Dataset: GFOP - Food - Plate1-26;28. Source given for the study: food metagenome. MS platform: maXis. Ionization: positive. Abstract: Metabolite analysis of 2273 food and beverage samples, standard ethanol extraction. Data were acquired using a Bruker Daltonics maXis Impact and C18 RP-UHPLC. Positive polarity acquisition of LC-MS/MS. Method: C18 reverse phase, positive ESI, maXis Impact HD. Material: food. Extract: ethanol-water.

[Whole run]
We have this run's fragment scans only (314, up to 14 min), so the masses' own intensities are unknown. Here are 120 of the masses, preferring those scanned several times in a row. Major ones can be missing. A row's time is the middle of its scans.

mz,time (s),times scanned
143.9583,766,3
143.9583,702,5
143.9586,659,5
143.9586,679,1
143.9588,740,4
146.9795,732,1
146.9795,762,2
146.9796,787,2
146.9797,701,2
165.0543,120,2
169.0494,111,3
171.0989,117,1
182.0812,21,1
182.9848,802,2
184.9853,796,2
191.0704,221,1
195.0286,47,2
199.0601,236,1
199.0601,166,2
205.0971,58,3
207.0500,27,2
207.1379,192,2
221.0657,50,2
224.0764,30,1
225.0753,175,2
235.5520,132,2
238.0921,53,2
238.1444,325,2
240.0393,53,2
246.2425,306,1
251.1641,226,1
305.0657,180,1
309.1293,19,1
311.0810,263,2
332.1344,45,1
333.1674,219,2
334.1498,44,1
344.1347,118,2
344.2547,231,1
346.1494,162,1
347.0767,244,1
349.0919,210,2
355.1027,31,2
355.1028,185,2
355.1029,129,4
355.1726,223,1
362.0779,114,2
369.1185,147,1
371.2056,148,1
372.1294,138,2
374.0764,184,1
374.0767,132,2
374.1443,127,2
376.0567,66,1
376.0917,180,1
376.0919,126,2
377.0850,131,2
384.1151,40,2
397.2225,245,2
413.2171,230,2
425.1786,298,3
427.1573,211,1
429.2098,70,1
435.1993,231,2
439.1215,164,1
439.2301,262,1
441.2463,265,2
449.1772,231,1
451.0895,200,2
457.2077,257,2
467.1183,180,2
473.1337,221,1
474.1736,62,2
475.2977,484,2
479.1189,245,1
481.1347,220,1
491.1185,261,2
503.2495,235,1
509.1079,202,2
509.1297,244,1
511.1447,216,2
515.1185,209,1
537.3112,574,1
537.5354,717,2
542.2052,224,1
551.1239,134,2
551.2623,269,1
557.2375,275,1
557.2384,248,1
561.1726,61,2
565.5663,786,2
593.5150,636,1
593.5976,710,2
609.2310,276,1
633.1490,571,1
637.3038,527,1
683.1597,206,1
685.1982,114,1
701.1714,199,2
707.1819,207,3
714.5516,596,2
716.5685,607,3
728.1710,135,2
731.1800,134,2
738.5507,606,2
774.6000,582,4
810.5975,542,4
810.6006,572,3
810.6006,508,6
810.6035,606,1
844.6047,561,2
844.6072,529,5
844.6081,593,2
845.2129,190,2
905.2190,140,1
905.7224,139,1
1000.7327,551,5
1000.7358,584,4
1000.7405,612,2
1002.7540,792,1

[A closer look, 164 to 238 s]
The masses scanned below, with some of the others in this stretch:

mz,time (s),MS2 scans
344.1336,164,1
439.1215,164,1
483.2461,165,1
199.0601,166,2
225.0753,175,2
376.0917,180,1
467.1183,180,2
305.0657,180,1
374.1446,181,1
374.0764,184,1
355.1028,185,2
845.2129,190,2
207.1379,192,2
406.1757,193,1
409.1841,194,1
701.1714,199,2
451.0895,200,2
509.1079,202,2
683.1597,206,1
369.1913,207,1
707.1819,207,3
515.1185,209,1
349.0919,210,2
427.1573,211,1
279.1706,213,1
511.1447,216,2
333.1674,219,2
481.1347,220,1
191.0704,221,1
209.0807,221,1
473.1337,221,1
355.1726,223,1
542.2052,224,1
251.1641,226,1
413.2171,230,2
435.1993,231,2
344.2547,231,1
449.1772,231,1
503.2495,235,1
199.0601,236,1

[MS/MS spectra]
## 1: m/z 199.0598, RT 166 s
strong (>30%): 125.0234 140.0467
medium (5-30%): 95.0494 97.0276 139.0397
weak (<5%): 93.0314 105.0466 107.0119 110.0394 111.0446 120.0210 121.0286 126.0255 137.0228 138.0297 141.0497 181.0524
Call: Tentative: Syringic acid (C9H10O5, [M+H]+), c1c(C(=O)O)cc(OC)c(O)c1OC, or a close isomer.
Annotated peaks:
140.0467 C7H8O3+•
125.0234 C6H5O3+
121.0286 C7H5O2+
111.0446 C6H7O2+
97.0276 C5H5O2+
95.0494 C6H7O+

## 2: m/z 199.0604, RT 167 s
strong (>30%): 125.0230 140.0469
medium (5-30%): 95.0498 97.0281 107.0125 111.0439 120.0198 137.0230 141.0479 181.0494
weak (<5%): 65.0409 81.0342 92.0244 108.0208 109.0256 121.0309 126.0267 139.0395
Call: C9H10O5, [M+H]+: Syringic acid or an isomer (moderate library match). COc1cc(C(=O)O)cc(OC)c1O. Belongs to Benzenoids > Benzene and substituted derivatives.
Annotated peaks:
181.0494 C9H9O4+
140.0469 C7H8O3+•
125.0230 C6H5O3+
111.0439 C6H7O2+
97.0281 C5H5O2+
95.0498 C6H7O+

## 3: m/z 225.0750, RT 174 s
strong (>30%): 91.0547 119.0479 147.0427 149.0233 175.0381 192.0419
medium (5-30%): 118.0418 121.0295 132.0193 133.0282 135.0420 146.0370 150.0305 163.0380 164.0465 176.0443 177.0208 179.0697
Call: Likely Sinapic acid, COc1cc(C=CC(=O)O)cc(OC)c1O or a close isomer (C11H12O5, [M+H]+).
Annotated peaks:
192.0419 C10H8O4+•
179.0697 C10H11O3+
175.0381 C10H7O3+
164.0465 C9H8O3+•
163.0380 C9H7O3+
150.0305 C8H6O3+•
149.0233 C8H5O3+
147.0427 C9H7O2+
133.0282 C8H5O2+
119.0479 C8H7O+
118.0418 C8H6O+•
91.0547 C7H7+
Possible structures for C11H12O5 [M+H]+ (probability):
Sinapic acid, COc1cc(C=CC(=O)O)cc(OC)c1O (0.48)
3-(3-hydroxy-4,5-dimethoxyphenyl)prop-2-enoic acid, COc1cc(C=CC(=O)O)cc(O)c1OC (0.08)
not listed (0.44)

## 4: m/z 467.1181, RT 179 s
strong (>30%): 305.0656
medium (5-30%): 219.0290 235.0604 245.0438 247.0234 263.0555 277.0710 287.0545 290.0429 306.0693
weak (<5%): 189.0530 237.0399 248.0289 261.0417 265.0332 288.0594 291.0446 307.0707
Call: C21H23O12+; most likely C21H22O12 as [M+H]+. No structure assigned.
Annotated peaks:
305.0656 C15H13O7+
290.0429 C14H10O7+•
287.0545 C15H11O6+
277.0710 C14H13O6+
263.0555 C13H11O6+
247.0234 C12H7O6+
245.0438 C13H9O5+
235.0604 C12H11O5+
219.0290 C11H7O5+

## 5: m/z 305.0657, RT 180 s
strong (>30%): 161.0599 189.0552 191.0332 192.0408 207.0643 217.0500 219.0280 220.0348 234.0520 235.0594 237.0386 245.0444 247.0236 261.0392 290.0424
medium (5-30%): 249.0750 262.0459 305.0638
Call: Composition C15H13O7+; not identified further.
Annotated peaks:
305.0638 C15H13O7+ precursor
290.0424 C14H10O7+•
262.0459 C13H10O6+•
261.0392 C13H9O6+
249.0750 C13H13O5+
247.0236 C12H7O6+
245.0444 C13H9O5+
237.0386 C11H9O6+
235.0594 C12H11O5+
234.0520 C12H10O5+•
220.0348 C11H8O5+•
219.0280 C11H7O5+
217.0500 C12H9O4+
207.0643 C11H11O4+
192.0408 C10H8O4+•
191.0332 C10H7O4+
189.0552 C11H9O3+
161.0599 C10H9O2+

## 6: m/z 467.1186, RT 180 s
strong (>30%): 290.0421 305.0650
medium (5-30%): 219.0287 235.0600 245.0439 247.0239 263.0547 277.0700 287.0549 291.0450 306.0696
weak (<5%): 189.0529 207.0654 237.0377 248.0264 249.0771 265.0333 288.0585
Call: C21H23O12+; most likely C21H22O12 as [M+H]+. No structure assigned.
Annotated peaks:
305.0650 C15H13O7+
290.0421 C14H10O7+•
287.0549 C15H11O6+
277.0700 C14H13O6+
263.0547 C13H11O6+
247.0239 C12H7O6+
245.0439 C13H9O5+
237.0377 C11H9O6+
235.0600 C12H11O5+
219.0287 C11H7O5+
207.0654 C11H11O4+

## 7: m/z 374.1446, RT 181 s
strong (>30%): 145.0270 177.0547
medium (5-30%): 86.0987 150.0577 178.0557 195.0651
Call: C16H24NO9+; most likely C16H20O9 as [M+NH4]+. No structure assigned. Class: Organooxygen compounds.
Annotated peaks:
195.0651 C10H11O4+
177.0547 C10H9O3+
Possible structures for C16H20O9 [M+NH4]+ (probability):
COc1cc(C=CC(=O)O)ccc1OC1OC(CO)C(O)C(O)C1O (0.59)
Feruloyl Hexoside, COc1cc(C=CC(=O)OC2OC(CO)C(O)C(O)C2O)ccc1O (0.12)
not listed (0.29)

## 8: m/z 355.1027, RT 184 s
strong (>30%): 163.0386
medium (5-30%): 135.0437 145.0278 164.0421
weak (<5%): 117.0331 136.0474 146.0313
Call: [M+H]+ of Chlorogenic Acid (C16H18O9); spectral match. O=C(C=Cc1ccc(O)c(O)c1)OC1CC(O)(C(=O)O)CC(O)C1O Alternative with the same formula: Cryptochlorogenic acid (O=C(C=Cc1ccc(O)c(O)c1)OC1C(O)CC(O)(C(=O)O)CC1O). (Organooxygen compounds).
Annotated peaks:
163.0386 C9H7O3+
145.0278 C9H5O2+
135.0437 C8H7O2+
117.0331 C8H5O+

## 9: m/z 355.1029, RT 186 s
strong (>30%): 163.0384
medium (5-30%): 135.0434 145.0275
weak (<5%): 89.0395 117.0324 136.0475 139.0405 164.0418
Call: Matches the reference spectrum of Chlorogenic Acid. Formula C16H18O9, ion [M+H]+, structure O=C(C=Cc1ccc(O)c(O)c1)OC1CC(O)(C(=O)O)CC(O)C1O. Alternative with the same formula: Cryptochlorogenic acid (O=C(C=Cc1ccc(O)c(O)c1)OC1C(O)CC(O)(C(=O)O)CC1O). Belongs to Organic oxygen compounds > Organooxygen compounds.
Annotated peaks:
163.0384 C9H7O3+
145.0275 C9H5O2+
135.0434 C8H7O2+
117.0324 C8H5O+

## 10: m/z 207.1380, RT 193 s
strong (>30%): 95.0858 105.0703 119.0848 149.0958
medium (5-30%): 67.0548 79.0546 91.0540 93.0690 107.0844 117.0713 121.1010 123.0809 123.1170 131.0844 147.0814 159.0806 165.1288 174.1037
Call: Composition C13H19O2+; not identified further.
Annotated peaks:
174.1037 C12H14O+•
159.0806 C11H11O+
149.0958 C10H13O+
131.0844 C10H11+
123.1170 C9H15+
123.0809 C8H11O+
121.1010 C9H13+
119.0848 C9H11+
107.0844 C8H11+
105.0703 C8H9+
95.0858 C7H11+
93.0690 C7H9+
91.0540 C7H7+
79.0546 C6H7+
67.0548 C5H7+

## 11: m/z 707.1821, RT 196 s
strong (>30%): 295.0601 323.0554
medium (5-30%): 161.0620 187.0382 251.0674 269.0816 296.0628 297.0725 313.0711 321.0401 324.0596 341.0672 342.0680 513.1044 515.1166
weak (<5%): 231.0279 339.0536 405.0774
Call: [M+H]+ of C32H34O18; a weak lead is O=C(OC1CC(O)(C(=O)O)CC(O)C1O)C1=Cc2cc(O)c(O)cc2C(c2ccc(O)c(O)c2)C1C(=O)OC1CC(O)(C(=O)O)CC(O)C1O or something close to it.
Annotated peaks:
515.1166 C25H23O12+
339.0536 C11H15O12+
323.0554 C18H11O6+
313.0711 C17H13O6+
295.0601 C17H11O5+
269.0816 C16H13O4+
231.0279 C12H7O5+
187.0382 C11H7O3+
Possible structures for C32H34O18 [M+H]+ (probability):
O=C(OC1CC(O)(C(=O)O)CC(O)C1O)C1=Cc2cc(O)c(O)cc2C(c2ccc(O)c(O)c2)C1C(=O)OC1CC(O)(C(=O)O)CC(O)C1O (0.29)
O=C(C=Cc1cc(O)c2c(c1)C(c1ccc(O)c(O)c1)C(C(=O)OC1CC(O)(C(=O)O)CC(O)C1O)O2)OC1CC(O)(C(=O)O)CC(O)C1O (0.04)
O=C(C=Cc1ccc(O)c2c1C(C(=O)OC1CC(O)(C(=O)O)CC(O)C1O)C(c1ccc(O)c(O)c1)O2)OC1CC(O)(C(=O)O)CC(O)C1O (0.04)
O=C(C=Cc1cc(O)c2c(c1)C(C(=O)OC1CC(O)(C(=O)O)CC(O)C1O)C(c1ccc(O)c(O)c1)O2)OC1CC(O)(C(=O)O)CC(O)C1O (0.03)
not listed (0.60)

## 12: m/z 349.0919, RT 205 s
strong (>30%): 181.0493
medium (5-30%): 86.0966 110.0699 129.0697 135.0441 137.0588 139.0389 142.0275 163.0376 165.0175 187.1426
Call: Best ion formula, uncertain: C17H17O8+.
Annotated peaks:
181.0493 C9H9O4+
165.0175 C8H5O4+
163.0376 C9H7O3+
139.0389 C7H7O3+
137.0588 C8H9O2+
135.0441 C8H7O2+
129.0697 C10H9+
Possible structures for C17H16O8 [M+H]+ (probability):
CC(=O)c1cc(Cc2cc(C(C)=O)c(O)c(O)c2O)c(O)c(O)c1O (0.09)
1,5-bis(2,4,6-trihydroxyphenyl)pentane-1,5-dione, O=C(CCCC(=O)c1c(O)cc(O)cc1O)c1c(O)cc(O)cc1O (0.05)
not listed (0.86)

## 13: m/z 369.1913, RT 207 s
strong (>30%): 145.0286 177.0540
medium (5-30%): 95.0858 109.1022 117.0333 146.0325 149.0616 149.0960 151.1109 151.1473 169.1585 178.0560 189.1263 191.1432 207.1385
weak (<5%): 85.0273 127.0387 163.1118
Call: C19H29O7+; most likely C19H28O7 as [M+H]+. No structure assigned. Class: Cinnamic acids and derivatives.
Annotated peaks:
207.1385 C13H19O2+
191.1432 C13H19O+
189.1263 C13H17O+
177.0540 C10H9O3+
169.1585 C11H21O+
163.1118 C11H15O+
151.1473 C11H19+
151.1109 C10H15O+
149.0960 C10H13O+
145.0286 C9H5O2+
117.0333 C8H5O+
95.0858 C7H11+

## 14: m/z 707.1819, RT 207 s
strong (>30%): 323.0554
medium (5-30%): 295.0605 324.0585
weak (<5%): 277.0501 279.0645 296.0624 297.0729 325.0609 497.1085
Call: Best ion formula, uncertain: C32H35O18+.
Annotated peaks:
323.0554 C18H11O6+
295.0605 C17H11O5+

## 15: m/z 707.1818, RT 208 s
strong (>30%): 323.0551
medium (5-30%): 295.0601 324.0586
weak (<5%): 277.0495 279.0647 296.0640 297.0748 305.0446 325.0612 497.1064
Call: Best ion formula, uncertain: C32H35O18+.
Annotated peaks:
323.0551 C18H11O6+
295.0601 C17H11O5+

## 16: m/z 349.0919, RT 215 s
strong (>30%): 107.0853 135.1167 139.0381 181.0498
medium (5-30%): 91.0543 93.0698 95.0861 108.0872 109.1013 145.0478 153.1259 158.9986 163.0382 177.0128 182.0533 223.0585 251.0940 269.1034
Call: Best ion formula, uncertain: C17H17O8+. A better scan would help confirm this.
Annotated peaks:
223.0585 C11H11O5+
181.0498 C9H9O4+
163.0382 C9H7O3+
139.0381 C7H7O3+
107.0853 C8H11+
95.0861 C7H11+
93.0698 C7H9+
91.0543 C7H7+
Possible structures for C17H16O8 [M+H]+ (probability):
CC(=O)c1cc(Cc2cc(C(C)=O)c(O)c(O)c2O)c(O)c(O)c1O (0.06)
1,5-bis(2,4,6-trihydroxyphenyl)pentane-1,5-dione, O=C(CCCC(=O)c1c(O)cc(O)cc1O)c1c(O)cc(O)cc1O (0.04)
not listed (0.90)

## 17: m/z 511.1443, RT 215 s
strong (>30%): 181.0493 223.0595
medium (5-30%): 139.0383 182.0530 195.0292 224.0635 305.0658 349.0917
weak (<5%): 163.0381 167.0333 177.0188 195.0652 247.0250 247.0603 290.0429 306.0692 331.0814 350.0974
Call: C23H27O13+; most likely C23H26O13 as [M+H]+. No structure assigned.
Annotated peaks:
349.0917 C17H17O8+
331.0814 C17H15O7+
305.0658 C15H13O7+
223.0595 C11H11O5+
195.0292 C9H7O5+
181.0493 C9H9O4+
139.0383 C7H7O3+
Possible structures for C23H26O13 [M+H]+ (probability):
COc1cc(C(=O)C(=Cc2c(O)cc(O)cc2O)OC2OC(CO)C(O)C(O)C2O)cc(OC)c1O (0.10)
not listed (0.90)

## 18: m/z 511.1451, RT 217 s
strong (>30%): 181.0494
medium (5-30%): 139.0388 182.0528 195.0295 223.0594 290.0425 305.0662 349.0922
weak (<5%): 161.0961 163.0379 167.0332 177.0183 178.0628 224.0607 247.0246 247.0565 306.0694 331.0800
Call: C23H27O13+; most likely C23H26O13 as [M+H]+. No structure assigned.
Annotated peaks:
349.0922 C17H17O8+
331.0800 C17H15O7+
305.0662 C15H13O7+
223.0594 C11H11O5+
181.0494 C9H9O4+
139.0388 C7H7O3+
Possible structures for C23H26O13 [M+H]+ (probability):
COc1cc(C(=O)C(=Cc2c(O)cc(O)cc2O)OC2OC(CO)C(O)C(O)C2O)cc(OC)c1O (0.10)
not listed (0.90)

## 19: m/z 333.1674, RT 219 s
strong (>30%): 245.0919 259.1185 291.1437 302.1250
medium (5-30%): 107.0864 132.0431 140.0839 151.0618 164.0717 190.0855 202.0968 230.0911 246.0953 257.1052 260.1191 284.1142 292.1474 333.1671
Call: C15H21N6O3+; most likely C15H20N6O3 as [M+H]+. No structure assigned.
Annotated peaks:
333.1671 C15H21N6O3+ precursor
302.1250 C14H16N5O3+
291.1437 C14H19N4O3+
284.1142 C14H14N5O2+
259.1185 C13H15N4O2+
245.0919 C13H13N2O3+
230.0911 C12H12N3O2+
202.0968 C11H12N3O+
190.0855 C11H12NO2+
151.0618 C6H7N4O+

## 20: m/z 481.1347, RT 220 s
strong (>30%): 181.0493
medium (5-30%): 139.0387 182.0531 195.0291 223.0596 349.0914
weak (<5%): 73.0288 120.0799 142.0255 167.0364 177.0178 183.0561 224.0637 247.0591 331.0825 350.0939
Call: C22H25O12+; most likely C22H24O12 as [M+H]+. No structure assigned.
Annotated peaks:
349.0914 C17H17O8+
223.0596 C11H11O5+
195.0291 C9H7O5+
181.0493 C9H9O4+
139.0387 C7H7O3+

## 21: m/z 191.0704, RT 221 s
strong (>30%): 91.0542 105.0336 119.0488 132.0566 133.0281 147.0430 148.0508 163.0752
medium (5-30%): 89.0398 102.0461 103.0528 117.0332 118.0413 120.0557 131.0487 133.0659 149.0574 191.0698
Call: Composition C11H11O3+; not identified further.
Annotated peaks:
191.0698 C11H11O3+ precursor
163.0752 C10H11O2+
148.0508 C9H8O2+•
147.0430 C9H7O2+
133.0281 C8H5O2+
132.0566 C9H8O+•
131.0487 C9H7O+
120.0557 C8H8O+•
119.0488 C8H7O+
118.0413 C8H6O+•
117.0332 C8H5O+
105.0336 C7H5O+
102.0461 C8H6+•
91.0542 C7H7+

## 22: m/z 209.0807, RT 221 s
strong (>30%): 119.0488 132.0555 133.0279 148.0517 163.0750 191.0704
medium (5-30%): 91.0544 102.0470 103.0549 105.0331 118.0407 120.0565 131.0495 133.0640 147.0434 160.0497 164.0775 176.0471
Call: Neutral formula C11H12O4 ([M+H]+); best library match 3,4-Dimethoxycinnamic acid, SMILES COc1ccc(C=CC(=O)O)cc1OC. No standard was run, so an isomer is possible. Compound class: Phenylpropanoids and polyketides > Cinnamic acids and derivatives.
Annotated peaks:
191.0704 C11H11O3+
176.0471 C10H8O3+•
163.0750 C10H11O2+
148.0517 C9H8O2+•
147.0434 C9H7O2+ coumaroyl acylium
133.0640 C9H9O+
133.0279 C8H5O2+
131.0495 C9H7O+
120.0565 C8H8O+•
119.0488 C8H7O+
118.0407 C8H6O+•
105.0331 C7H5O+
103.0549 C8H7+
91.0544 C7H7+ benzyl/tropylium

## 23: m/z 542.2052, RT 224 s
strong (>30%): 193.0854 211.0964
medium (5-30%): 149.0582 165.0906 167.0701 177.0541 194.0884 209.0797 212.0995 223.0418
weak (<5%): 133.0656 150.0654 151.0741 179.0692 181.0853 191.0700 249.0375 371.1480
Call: Best ion formula, uncertain: C25H36NO10S+.
Annotated peaks:
223.0418 C11H11O3S+
211.0964 C11H15O4+
209.0797 C11H13O4+
193.0854 C11H13O3+
181.0853 C10H13O3+
177.0541 C10H9O3+
167.0701 C9H11O3+
165.0906 C10H13O2+
151.0741 C9H11O2+

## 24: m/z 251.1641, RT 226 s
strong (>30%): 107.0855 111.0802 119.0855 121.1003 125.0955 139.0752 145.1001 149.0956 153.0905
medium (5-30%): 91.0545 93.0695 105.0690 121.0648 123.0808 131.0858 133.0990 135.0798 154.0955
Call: C15H23O3+; most likely C15H22O3 as [M+H]+. No structure assigned.
Annotated peaks:
153.0905 C9H13O2+
149.0956 C10H13O+
145.1001 C11H13+
139.0752 C8H11O2+
135.0798 C9H11O+
131.0858 C10H11+
125.0955 C8H13O+
123.0808 C8H11O+
121.1003 C9H13+
121.0648 C8H9O+
119.0855 C9H11+
111.0802 C7H11O+
107.0855 C8H11+
105.0690 C8H9+
93.0695 C7H9+
91.0545 C7H7+
Possible structures for C15H22O3 [M+H]+ (probability):
2-cis,4-trans-xanthoxin, CC(C=CC12OC1(C)CC(O)CC2(C)C)=CC=O (0.24)
CC(C=CO)=CCC1(O)C(C)=CC(=O)CC1(C)C (0.04)
not listed (0.72)

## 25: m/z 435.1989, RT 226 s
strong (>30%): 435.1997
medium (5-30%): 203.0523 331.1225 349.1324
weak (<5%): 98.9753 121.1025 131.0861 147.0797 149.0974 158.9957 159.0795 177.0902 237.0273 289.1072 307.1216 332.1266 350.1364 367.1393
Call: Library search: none. Formula: undetermined.

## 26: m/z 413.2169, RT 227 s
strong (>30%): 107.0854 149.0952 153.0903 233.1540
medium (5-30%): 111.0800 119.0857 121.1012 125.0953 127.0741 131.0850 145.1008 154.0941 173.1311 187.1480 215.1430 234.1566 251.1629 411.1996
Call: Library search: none. Tentative formulas, best first: C21H33O8+, score 0.78. If right, neutral C21H32O8, [M+H]+. Assuming C21H33O8+: fragment formulas: 251.1629 C15H23O3+, 233.1540 C15H21O2+, 215.1430 C15H19O+, 187.1480 C14H19+, 173.1311 C13H17+, 153.0903 C9H13O2+, 149.0952 C10H13O+, 145.1008 C11H13+, 131.0850 C10H11+, 127.0741 C7H11O2+, 125.0953 C8H13O+, 121.1012 C9H13+, 119.0857 C9H11+, 111.0800 C7H11O+, 107.0854 C8H11+. Losses from the precursor: C6H10O5 to 251.1629, C6H12O6 to 233.1540.

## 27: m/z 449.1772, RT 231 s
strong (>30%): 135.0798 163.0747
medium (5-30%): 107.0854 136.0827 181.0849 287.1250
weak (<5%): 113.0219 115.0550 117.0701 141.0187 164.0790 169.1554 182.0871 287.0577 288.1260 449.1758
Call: C21H30NaO9+; most likely C21H30O9 as [M+Na]+. No structure assigned. A better scan would help confirm this.
Annotated peaks:
449.1758 C21H30NaO9+ precursor
287.1250 C15H20NaO4+
181.0849 C10H13O3+
163.0747 C10H11O2+
135.0798 C9H11O+
107.0854 C8H11+

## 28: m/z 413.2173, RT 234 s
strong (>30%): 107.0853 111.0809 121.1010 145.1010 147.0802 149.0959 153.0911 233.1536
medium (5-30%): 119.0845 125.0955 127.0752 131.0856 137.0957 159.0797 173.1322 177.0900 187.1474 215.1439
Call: Ion C21H33O8+; neutral C21H32O8, RDBE 6; structure open.
Annotated peaks:
233.1536 C15H21O2+
187.1474 C14H19+
177.0900 C11H13O2+
173.1322 C13H17+
159.0797 C11H11O+
153.0911 C9H13O2+
149.0959 C10H13O+
147.0802 C10H11O+
145.1010 C11H13+
137.0957 C9H13O+
131.0856 C10H11+
127.0752 C7H11O2+
125.0955 C8H13O+
121.1010 C9H13+
119.0845 C9H11+
111.0809 C7H11O+
107.0853 C8H11+

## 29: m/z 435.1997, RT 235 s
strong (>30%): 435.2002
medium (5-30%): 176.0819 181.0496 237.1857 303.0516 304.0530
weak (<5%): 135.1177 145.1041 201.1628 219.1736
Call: Composition C21H32NaO8+; not identified further. Another ion of the same compound would help confirm this.

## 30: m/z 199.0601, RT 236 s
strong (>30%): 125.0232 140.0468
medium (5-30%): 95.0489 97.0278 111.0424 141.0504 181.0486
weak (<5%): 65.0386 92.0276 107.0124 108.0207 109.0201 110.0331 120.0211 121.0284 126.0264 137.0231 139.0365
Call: Formula C9H10O5, ion [M+H]+. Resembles Syringic acid (COc1cc(C(=O)O)cc(OC)c1O) but not peak for peak; possibly an isomer.
Annotated peaks:
181.0486 C9H9O4+
140.0468 C7H8O3+•
125.0232 C6H5O3+
121.0284 C7H5O2+
97.0278 C5H5O2+
95.0489 C6H7O+
65.0386 C5H5+

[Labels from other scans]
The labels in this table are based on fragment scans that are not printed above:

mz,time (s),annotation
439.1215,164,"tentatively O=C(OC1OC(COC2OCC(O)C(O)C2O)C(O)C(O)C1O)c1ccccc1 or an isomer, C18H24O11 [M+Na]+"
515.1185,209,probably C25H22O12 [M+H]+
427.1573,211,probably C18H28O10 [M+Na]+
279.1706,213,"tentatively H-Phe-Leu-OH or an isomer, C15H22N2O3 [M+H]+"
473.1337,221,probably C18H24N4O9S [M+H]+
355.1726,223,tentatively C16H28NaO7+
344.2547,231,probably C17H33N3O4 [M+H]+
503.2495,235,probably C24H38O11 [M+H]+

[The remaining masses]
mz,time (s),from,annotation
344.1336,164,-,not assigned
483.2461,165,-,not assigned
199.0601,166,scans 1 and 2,"tentatively Syringic acid or an isomer, C9H10O5 [M+H]+"
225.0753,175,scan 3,"likely Sinapic acid or an isomer, C11H12O5 [M+H]+"
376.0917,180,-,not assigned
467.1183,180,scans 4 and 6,probably C21H22O12 [M+H]+
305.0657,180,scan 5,C15H13O7+
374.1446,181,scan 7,probably C16H20O9 [M+NH4]+
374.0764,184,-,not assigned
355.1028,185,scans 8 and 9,"putatively Chlorogenic Acid or an isomer, C16H18O9 [M+H]+"
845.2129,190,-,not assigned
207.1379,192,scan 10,C13H19O2+
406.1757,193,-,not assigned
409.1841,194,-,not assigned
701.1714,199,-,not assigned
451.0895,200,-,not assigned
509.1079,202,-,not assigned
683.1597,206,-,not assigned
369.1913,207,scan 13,probably C19H28O7 [M+H]+
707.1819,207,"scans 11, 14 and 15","tentatively O=C(OC1CC(O)(C(=O)O)CC(O)C1O)C1=Cc2cc(O)c(O)cc2C(c2ccc(O)c(O)c2)C1C(=O)OC1CC(O)(C(=O)O)CC(O)C1O or an isomer, C32H34O18 [M+H]+"
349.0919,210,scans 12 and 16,tentatively C17H17O8+
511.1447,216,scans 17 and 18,probably C23H26O13 [M+H]+
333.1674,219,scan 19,probably C15H20N6O3 [M+H]+
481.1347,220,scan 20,probably C22H24O12 [M+H]+
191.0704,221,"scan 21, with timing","probably [M+H-H2O]+ of the molecule that gives 209.0807 (putatively 3,4-Dimethoxycinnamic acid)"
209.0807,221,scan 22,"putatively 3,4-Dimethoxycinnamic acid, C11H12O4 [M+H]+"
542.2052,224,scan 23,tentatively C25H36NO10S+
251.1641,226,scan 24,probably C15H22O3 [M+H]+
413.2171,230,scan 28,C21H33O8+
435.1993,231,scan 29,probably C21H32NaO8+
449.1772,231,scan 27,probably C21H30O9 [M+Na]+
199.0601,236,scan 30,"tentatively Syringic acid or an isomer, C9H10O5 [M+H]+"

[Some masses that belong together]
- At 221 s, 2 masses probably come from one molecule, putatively 3,4-Dimethoxycinnamic acid (C11H12O4): 209.0807 [M+H]+ and 191.0704 [M+H-H2O]+.